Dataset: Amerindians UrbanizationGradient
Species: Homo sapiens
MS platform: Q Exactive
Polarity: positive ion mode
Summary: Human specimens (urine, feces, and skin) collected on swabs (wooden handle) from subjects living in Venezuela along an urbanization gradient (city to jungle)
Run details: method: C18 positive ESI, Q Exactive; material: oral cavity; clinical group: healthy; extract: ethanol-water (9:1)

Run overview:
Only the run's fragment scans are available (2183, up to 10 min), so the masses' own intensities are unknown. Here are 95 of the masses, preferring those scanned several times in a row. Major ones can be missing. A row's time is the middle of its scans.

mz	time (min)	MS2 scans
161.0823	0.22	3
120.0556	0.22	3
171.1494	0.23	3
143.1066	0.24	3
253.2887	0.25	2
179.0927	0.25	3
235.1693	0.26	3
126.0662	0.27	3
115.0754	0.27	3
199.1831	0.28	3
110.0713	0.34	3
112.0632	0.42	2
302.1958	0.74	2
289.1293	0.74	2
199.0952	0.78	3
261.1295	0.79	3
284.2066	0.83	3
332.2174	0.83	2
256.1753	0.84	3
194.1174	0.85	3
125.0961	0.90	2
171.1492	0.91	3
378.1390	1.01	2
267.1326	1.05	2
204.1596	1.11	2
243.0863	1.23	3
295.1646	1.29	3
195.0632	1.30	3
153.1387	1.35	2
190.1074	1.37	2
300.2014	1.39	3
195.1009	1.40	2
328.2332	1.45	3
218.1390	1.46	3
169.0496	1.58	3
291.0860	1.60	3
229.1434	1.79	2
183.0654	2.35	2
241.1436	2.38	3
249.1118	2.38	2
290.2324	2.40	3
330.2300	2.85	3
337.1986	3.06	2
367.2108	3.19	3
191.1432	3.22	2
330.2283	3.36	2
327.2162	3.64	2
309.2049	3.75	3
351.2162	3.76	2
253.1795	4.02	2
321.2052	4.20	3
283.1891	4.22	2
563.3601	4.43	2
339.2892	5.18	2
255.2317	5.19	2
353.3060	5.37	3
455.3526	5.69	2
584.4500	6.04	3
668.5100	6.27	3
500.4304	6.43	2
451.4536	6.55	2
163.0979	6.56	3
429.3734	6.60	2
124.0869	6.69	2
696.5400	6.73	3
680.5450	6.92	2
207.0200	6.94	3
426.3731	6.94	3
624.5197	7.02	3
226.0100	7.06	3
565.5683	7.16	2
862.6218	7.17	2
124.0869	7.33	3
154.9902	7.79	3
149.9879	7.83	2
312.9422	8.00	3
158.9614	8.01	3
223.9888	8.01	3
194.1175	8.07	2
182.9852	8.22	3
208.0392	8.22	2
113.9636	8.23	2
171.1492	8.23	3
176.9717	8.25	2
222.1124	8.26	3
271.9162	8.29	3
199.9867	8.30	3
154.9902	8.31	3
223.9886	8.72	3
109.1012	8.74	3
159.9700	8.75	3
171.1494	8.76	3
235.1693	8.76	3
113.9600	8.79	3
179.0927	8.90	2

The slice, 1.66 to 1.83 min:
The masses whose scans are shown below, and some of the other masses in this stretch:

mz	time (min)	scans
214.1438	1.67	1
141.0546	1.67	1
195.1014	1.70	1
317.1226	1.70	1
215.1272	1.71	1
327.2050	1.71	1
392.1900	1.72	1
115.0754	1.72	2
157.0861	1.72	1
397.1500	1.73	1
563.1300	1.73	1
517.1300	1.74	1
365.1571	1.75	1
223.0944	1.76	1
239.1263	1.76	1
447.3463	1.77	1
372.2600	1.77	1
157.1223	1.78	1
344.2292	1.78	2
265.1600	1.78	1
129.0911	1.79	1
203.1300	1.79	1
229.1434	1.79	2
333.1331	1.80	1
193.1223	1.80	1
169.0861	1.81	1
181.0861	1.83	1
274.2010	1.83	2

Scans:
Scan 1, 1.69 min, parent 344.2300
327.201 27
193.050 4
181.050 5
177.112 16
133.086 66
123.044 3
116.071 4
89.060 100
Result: [M+NH4]+ of C14H30O8: heptaethylene glycol, OCCOCCOCCOCCOCCOCCOCCO. Class: Organooxygen compounds.
Chance of each structure for C14H30O8 [M+NH4]+: heptaethylene glycol, OCCOCCOCCOCCOCCOCCOCCO 95% | not listed 5%
Peak formulas, by exact mass: 89.060 C4H9O2+ (*CCOCCO) | 177.112 C8H17O4+ (*CCOCCOCCOCCO) | 327.201 C14H31O8+ (NH3 lost)

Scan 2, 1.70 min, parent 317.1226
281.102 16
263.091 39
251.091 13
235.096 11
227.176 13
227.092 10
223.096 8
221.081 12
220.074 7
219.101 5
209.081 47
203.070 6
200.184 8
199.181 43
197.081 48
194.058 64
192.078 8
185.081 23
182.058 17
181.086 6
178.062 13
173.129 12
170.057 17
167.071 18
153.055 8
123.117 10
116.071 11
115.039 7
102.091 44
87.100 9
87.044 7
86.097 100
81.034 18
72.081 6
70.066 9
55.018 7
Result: Mass differences fit 2 H2O to 281.102, 3 H2O to 263.091, C5H8O4 to 185.081. Small ions: 123.117 C9H15+, 116.071 C5H10NO2+, 115.039 C5H7O3+, 87.044 C4H7O2+, 86.097 C5H12N+, 72.081 C4H10N+, 70.066 C4H8N+, 55.018 C3H3O+. Commonly read as 86.097 (leucine or isoleucine immonium), though other structures fit.

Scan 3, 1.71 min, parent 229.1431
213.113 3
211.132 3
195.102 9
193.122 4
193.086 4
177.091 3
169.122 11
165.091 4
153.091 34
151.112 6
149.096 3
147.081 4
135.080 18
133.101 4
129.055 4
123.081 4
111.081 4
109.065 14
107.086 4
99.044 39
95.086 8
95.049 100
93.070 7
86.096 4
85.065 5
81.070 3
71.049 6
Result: Likely formula C12H20O4 ([M+H]+, ion C12H21O4+).
Peak formulas, by exact mass: 71.049 C4H7O+ | 85.065 C5H9O+ | 93.070 C7H9+ | 95.049 C6H7O+ | 95.086 C7H11+ | 99.044 C5H7O2+ | 107.086 C8H11+ | 109.065 C7H9O+ | 135.080 C9H11O+ | 151.112 C10H15O+ (C2H6O3 lost) | 153.091 C9H13O2+ (C3H8O2 lost) | 165.091 C10H13O2+ | 169.122 C10H17O2+ (C2H4O2 lost) | 193.122 C12H17O2+ (2 H2O lost) | 195.102 C11H15O3+

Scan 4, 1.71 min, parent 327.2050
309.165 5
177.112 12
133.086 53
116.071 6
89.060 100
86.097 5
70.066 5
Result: Comes out with scan 1, and the two masses fit one molecule, C14H30O8, as [M+NH4]+ there and [M+H]+ here. Without that clue: Small ions: 116.071 C5H10NO2+, 89.060 C4H9O2+, 70.066 C4H8N+. Commonly read as 89.060 (polyethylene glycol unit), though other structures fit.

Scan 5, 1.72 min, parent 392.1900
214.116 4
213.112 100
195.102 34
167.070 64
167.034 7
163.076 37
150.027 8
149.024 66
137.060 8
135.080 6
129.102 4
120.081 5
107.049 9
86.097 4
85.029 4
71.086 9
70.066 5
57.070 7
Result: [M+NH4]+ of C17H26O9; a weak lead is Dihydrosyringin, COc1cc(CCCO)cc(OC)c1OC1OC(CO)C(O)C(O)C1O or something close to it. Class: Organooxygen compounds.
Peak formulas, by exact mass: 57.070 C4H9+ | 71.086 C5H11+ | 107.049 C7H7O+ | 135.080 C9H11O+ | 137.060 C8H9O2+ | 149.024 C8H5O3+ | 163.076 C10H11O2+ | 167.034 C8H7O4+ | 167.070 C9H11O3+ | 195.102 C11H15O3+ | 213.112 C11H17O4+

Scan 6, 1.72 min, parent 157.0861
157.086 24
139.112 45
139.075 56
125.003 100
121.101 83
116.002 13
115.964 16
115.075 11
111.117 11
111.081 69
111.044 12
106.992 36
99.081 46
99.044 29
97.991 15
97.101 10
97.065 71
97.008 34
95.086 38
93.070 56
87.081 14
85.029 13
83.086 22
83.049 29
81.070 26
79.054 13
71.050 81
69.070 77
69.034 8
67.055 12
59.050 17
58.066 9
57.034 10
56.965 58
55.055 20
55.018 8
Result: Likely formula C8H12O3 ([M+H]+, ion C8H13O3+).
Peak formulas, by exact mass: 55.018 C3H3O+ | 55.055 C4H7+ | 57.034 C3H5O+ | 59.050 C3H7O+ (C5H6O2 lost) | 67.055 C5H7+ (C3H6O3 lost) | 69.034 C4H5O+ (C4H8O2 lost) | 69.070 C5H9+ (C3H4O3 lost) | 71.050 C4H7O+ (C4H6O2 lost) | 79.054 C6H7+ (C2H6O3 lost) | 81.070 C6H9+ (C2H4O3 lost) | 83.049 C5H7O+ (C3H6O2 lost) | 83.086 C6H11+ (C2H2O3 lost) | 85.029 C4H5O2+ (C4H8O lost) | 87.081 C5H11O+ (C3H2O2 lost) | 93.070 C7H9+ (CH2O2 + H2O lost) | 95.086 C7H11+ (CH2O3 lost) | 97.065 C6H9O+ (C2H4O2 lost) | 99.044 C5H7O2+ (C3H6O lost) | 99.081 C6H11O+ (C2H2O2 lost) | 111.044 C6H7O2+ (C2H6O lost) | 111.081 C7H11O+ (CH2O2 lost) | 115.075 C6H11O2+ (C2H2O lost) | 139.075 C8H11O2+ (H2O lost) | 157.086 C8H13O3+ precursor

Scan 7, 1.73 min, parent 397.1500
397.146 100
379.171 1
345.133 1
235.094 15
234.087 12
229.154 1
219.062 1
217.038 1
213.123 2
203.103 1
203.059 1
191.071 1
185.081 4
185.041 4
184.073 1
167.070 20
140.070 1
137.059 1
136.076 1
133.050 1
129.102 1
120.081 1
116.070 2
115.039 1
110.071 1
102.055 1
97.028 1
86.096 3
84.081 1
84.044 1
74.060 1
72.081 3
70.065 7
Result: Small ions: 116.070 C5H10NO2+, 86.096 C5H12N+, 84.081 C5H10N+, 72.081 C4H10N+, 70.065 C4H8N+. Commonly read as 70.065 (proline immonium), though other structures fit.

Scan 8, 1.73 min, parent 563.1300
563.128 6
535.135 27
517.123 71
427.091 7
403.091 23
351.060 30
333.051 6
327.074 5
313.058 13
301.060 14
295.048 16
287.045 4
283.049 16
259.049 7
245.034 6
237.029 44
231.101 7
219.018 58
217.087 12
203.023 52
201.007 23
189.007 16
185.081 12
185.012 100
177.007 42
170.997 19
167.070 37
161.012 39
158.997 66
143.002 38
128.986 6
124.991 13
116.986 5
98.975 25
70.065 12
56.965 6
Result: Mass differences fit CO to 535.135, CH2O2 to 517.123. Small ions: 70.065 C4H8N+.

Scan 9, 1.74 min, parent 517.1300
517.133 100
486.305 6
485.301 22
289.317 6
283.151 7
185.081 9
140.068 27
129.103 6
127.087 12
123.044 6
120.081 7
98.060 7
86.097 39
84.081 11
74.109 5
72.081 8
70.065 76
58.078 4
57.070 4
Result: Small ions: 129.103 C6H13N2O+, 120.081 C8H10N+, 86.097 C5H12N+, 84.081 C5H10N+, 72.081 C4H10N+, 70.065 C4H8N+, 57.070 C4H9+. Commonly read as 86.097 (leucine or isoleucine immonium), 70.065 (proline immonium), though other structures fit.

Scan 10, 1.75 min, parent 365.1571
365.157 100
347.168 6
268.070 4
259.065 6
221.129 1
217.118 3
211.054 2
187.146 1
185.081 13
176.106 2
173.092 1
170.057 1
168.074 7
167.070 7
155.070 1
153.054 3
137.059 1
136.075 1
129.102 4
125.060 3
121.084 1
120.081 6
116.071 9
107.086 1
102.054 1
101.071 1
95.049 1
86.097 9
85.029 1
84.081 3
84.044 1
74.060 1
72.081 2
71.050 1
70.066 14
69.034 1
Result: Elutes with scan 1, and the two masses fit one molecule, C14H30O8, as [M+NH4]+ there and [M+K]+ here. Without that clue: Formula candidates: C15H21N6O5+ 0.18. Small ions: 120.081 C8H10N+, 116.071 C5H10NO2+, 107.086 C8H11+, 102.054 C4H8NO2+, 101.071 C4H9N2O+, 86.097 C5H12N+, 85.029 C4H5O2+, 84.081 C5H10N+, 84.044 C4H6NO+, 74.060 C3H8NO+, 72.081 C4H10N+, 71.050 C4H7O+, 70.066 C4H8N+, 69.034 C4H5O+. Commonly read as 120.081 (phenylalanine immonium), 86.097 (leucine or isoleucine immonium), 84.081 (lysine or pipecolate immonium), though other structures fit.

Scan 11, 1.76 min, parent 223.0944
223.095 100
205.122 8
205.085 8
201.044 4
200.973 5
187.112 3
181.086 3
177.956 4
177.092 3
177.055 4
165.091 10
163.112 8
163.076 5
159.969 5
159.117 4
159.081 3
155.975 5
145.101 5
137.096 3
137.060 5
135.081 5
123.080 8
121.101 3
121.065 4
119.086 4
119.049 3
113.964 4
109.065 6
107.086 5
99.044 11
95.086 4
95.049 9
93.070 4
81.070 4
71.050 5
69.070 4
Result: Tentative composition C10H16NaO4+.
Peak formulas, by exact mass: 69.070 C5H9+ | 71.050 C4H7O+ | 81.070 C6H9+ | 93.070 C7H9+ | 95.049 C6H7O+ | 95.086 C7H11+ | 99.044 C5H7O2+ | 107.086 C8H11+ | 109.065 C7H9O+ | 119.049 C8H7O+ | 119.086 C9H11+ | 121.065 C8H9O+ | 135.081 C9H11O+ | 137.060 C8H9O2+ | 137.096 C9H13O+ (CH3NaO3 lost) | 163.076 C10H11O2+ | 165.091 C10H13O2+ | 181.086 C10H13O3+ | 205.085 C10H14NaO3+ (H2O lost) | 223.095 C10H16NaO4+ precursor

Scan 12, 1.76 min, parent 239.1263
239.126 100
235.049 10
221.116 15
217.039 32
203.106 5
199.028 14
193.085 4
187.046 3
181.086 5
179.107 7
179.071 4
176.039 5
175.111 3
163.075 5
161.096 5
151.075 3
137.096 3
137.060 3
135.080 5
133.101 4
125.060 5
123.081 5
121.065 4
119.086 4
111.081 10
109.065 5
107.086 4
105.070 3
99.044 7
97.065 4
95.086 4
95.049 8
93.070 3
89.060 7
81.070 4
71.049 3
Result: Mass differences fit H2O to 221.116, 2 H2O to 203.106, C2H6O to 193.085, CH2O2 + H2O to 175.111. Small ions: 119.086 C9H11+, 107.086 C8H11+, 105.070 C8H9+, 95.086 C7H11+, 93.070 C7H9+, 89.060 C4H9O2+, 81.070 C6H9+, 71.049 C4H7O+. Commonly read as 89.060 (polyethylene glycol unit), though other structures fit.

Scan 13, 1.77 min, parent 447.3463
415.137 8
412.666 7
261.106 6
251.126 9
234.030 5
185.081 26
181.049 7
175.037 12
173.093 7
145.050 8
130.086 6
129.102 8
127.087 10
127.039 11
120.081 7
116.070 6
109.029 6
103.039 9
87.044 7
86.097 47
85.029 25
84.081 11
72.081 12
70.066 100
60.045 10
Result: Small ions: 120.081 C8H10N+, 116.070 C5H10NO2+, 109.029 C6H5O2+, 103.039 C4H7O3+, 87.044 C4H7O2+, 86.097 C5H12N+, 85.029 C4H5O2+, 84.081 C5H10N+, 72.081 C4H10N+, 70.066 C4H8N+, 60.045 C2H6NO+. Commonly read as 86.097 (leucine or isoleucine immonium), 70.066 (proline immonium), though other structures fit.

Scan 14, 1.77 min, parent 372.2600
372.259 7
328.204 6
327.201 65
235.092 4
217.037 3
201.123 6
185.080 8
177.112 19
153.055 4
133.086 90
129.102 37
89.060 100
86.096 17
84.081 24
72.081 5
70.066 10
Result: Tentative composition C16H38NO8+. Class: Organooxygen compounds.
Peak formulas, by exact mass: 89.060 C4H9O2+ | 153.055 C8H9O3+ | 177.112 C8H17O4+ | 185.080 C9H13O4+ | 327.201 C14H31O8+ (C2H7N lost) | 372.259 C16H38NO8+ precursor

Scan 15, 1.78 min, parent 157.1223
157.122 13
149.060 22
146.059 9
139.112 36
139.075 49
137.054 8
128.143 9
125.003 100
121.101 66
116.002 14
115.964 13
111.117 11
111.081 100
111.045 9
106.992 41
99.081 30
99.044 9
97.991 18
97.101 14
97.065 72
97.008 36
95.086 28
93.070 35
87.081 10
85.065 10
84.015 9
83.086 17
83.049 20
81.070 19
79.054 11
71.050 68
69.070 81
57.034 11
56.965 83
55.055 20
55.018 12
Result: Likely formula C9H16O2 ([M+H]+, ion C9H17O2+).
Peak formulas, by exact mass: 55.018 C3H3O+ | 55.055 C4H7+ | 57.034 C3H5O+ | 69.070 C5H9+ (C4H8O2 lost) | 71.050 C4H7O+ (C5H10O lost) | 79.054 C6H7+ | 81.070 C6H9+ (C3H8O2 lost) | 83.049 C5H7O+ (C4H10O lost) | 83.086 C6H11+ (C3H6O2 lost) | 85.065 C5H9O+ (C4H8O lost) | 87.081 C5H11O+ (C4H6O lost) | 93.070 C7H9+ | 95.086 C7H11+ (C2H6O2 lost) | 97.065 C6H9O+ (C3H8O lost) | 97.101 C7H13+ (C2H4O2 lost) | 99.044 C5H7O2+ (C4H10 lost) | 99.081 C6H11O+ (C3H6O lost) | 111.081 C7H11O+ (C2H6O lost) | 111.117 C8H15+ (CH2O2 lost) | 139.112 C9H15O+ (H2O lost) | 157.122 C9H17O2+ precursor

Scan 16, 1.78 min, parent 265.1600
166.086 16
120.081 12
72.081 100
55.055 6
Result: Tentative composition C11H25N2O3S+.
Peak formulas, by exact mass: 55.055 C4H7+ | 72.081 C4H10N+ | 120.081 C8H10N+

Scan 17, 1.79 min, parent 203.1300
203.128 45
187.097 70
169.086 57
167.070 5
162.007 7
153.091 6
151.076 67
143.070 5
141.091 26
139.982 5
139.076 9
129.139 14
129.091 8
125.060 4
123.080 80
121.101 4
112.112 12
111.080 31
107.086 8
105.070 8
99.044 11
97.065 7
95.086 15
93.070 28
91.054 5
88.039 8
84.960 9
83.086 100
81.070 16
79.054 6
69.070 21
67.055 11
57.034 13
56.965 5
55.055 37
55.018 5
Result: Likely formula C10H18O4 ([M+H]+, ion C10H19O4+).
Peak formulas, by exact mass: 55.018 C3H3O+ | 55.055 C4H7+ | 57.034 C3H5O+ | 67.055 C5H7+ | 69.070 C5H9+ | 79.054 C6H7+ | 81.070 C6H9+ | 83.086 C6H11+ | 91.054 C7H7+ | 93.070 C7H9+ | 95.086 C7H11+ | 97.065 C6H9O+ | 99.044 C5H7O2+ | 105.070 C8H9+ | 107.086 C8H11+ | 111.080 C7H11O+ (C3H8O3 lost) | 125.060 C7H9O2+ | 129.091 C7H13O2+ (C3H6O2 lost) | 139.076 C8H11O2+ | 141.091 C8H13O2+ (C2H6O2 lost) | 143.070 C7H11O3+ (C3H8O lost) | 151.076 C9H11O2+ | 153.091 C9H13O2+ | 169.086 C9H13O3+ | 187.097 C9H15O4+ (CH4 lost) | 203.128 C10H19O4+ precursor

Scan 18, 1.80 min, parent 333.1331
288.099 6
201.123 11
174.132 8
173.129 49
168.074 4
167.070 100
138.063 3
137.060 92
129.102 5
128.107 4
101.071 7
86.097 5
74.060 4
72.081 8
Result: The ion is C18H21O6+.
Peak formulas, by exact mass: 137.060 C8H9O2+ | 167.070 C9H11O3+

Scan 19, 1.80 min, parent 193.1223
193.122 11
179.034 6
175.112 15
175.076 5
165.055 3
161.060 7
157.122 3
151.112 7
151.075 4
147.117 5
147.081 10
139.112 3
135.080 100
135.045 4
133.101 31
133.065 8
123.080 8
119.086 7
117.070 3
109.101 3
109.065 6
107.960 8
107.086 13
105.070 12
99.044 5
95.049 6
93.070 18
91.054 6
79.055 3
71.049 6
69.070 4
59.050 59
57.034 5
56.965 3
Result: Comes out with scan 3, and the two masses fit one molecule, C12H20O4, as [M+H]+ there and [M+H-2H2O]+ here. So this ion is probably C12H17O2+.
Peak formulas, by exact mass: 57.034 C3H5O+ | 59.050 C3H7O+ | 69.070 C5H9+ | 71.049 C4H7O+ | 91.054 C7H7+ | 93.070 C7H9+ | 95.049 C6H7O+ (C6H10O lost) | 99.044 C5H7O2+ (C7H10 lost) | 105.070 C8H9+ (C4H8O2 lost) | 107.086 C8H11+ (C4H6O2 lost) | 109.065 C7H9O+ (C5H8O lost) | 119.086 C9H11+ (C3H6O2 lost) | 133.065 C9H9O+ (C3H8O lost) | 135.045 C8H7O2+ (C4H10 lost) | 135.080 C9H11O+ (C3H6O lost) | 147.081 C10H11O+ (C2H6O lost) | 147.117 C11H15+ (CH2O2 lost) | 151.112 C10H15O+ (C2H2O lost) | 175.112 C12H15O+ (H2O lost) | 193.122 C12H17O2+ precursor

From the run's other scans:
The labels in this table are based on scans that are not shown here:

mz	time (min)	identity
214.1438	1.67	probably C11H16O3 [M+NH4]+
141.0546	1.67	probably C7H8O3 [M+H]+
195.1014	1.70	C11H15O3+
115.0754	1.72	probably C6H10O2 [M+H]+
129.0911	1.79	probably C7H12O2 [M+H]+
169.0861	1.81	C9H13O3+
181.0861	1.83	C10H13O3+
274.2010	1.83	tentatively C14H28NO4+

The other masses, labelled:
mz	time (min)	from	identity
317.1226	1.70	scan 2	not assigned
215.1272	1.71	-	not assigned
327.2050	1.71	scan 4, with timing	probably [M+H]+ of the molecule that gives 344.2292 (heptaethylene glycol), usually a lab contaminant
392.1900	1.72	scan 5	tentatively Dihydrosyringin or an isomer, C17H26O9 [M+NH4]+
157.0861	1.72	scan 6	probably C8H12O3 [M+H]+
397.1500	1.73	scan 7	not assigned
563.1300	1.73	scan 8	not assigned
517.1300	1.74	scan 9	not assigned
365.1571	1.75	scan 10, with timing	probably [M+K]+ of the molecule that gives 344.2292 (heptaethylene glycol), usually a lab contaminant
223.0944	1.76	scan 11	tentatively C10H16NaO4+
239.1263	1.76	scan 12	not assigned
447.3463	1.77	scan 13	not assigned
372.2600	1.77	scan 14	tentatively C16H38NO8+
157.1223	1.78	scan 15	probably C9H16O2 [M+H]+
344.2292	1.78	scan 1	heptaethylene glycol, C14H30O8 [M+NH4]+, usually a lab contaminant
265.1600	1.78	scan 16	tentatively C11H25N2O3S+
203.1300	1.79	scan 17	probably C10H18O4 [M+H]+
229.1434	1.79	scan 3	probably C12H20O4 [M+H]+
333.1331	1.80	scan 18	C18H21O6+
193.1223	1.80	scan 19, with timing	probably [M+H-2H2O]+ of the molecule that gives 229.1434 (C12H20O4)

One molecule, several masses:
- At 1.78 min, 3 masses probably come from one molecule, heptaethylene glycol (C14H30O8), usually a lab contaminant: 344.2292 [M+NH4]+, 327.2050 [M+H]+ and 365.1571 [M+K]+.
- At 1.79 min, 2 masses probably come from one molecule, C12H20O4: 229.1434 [M+H]+ and 193.1223 [M+H-2H2O]+.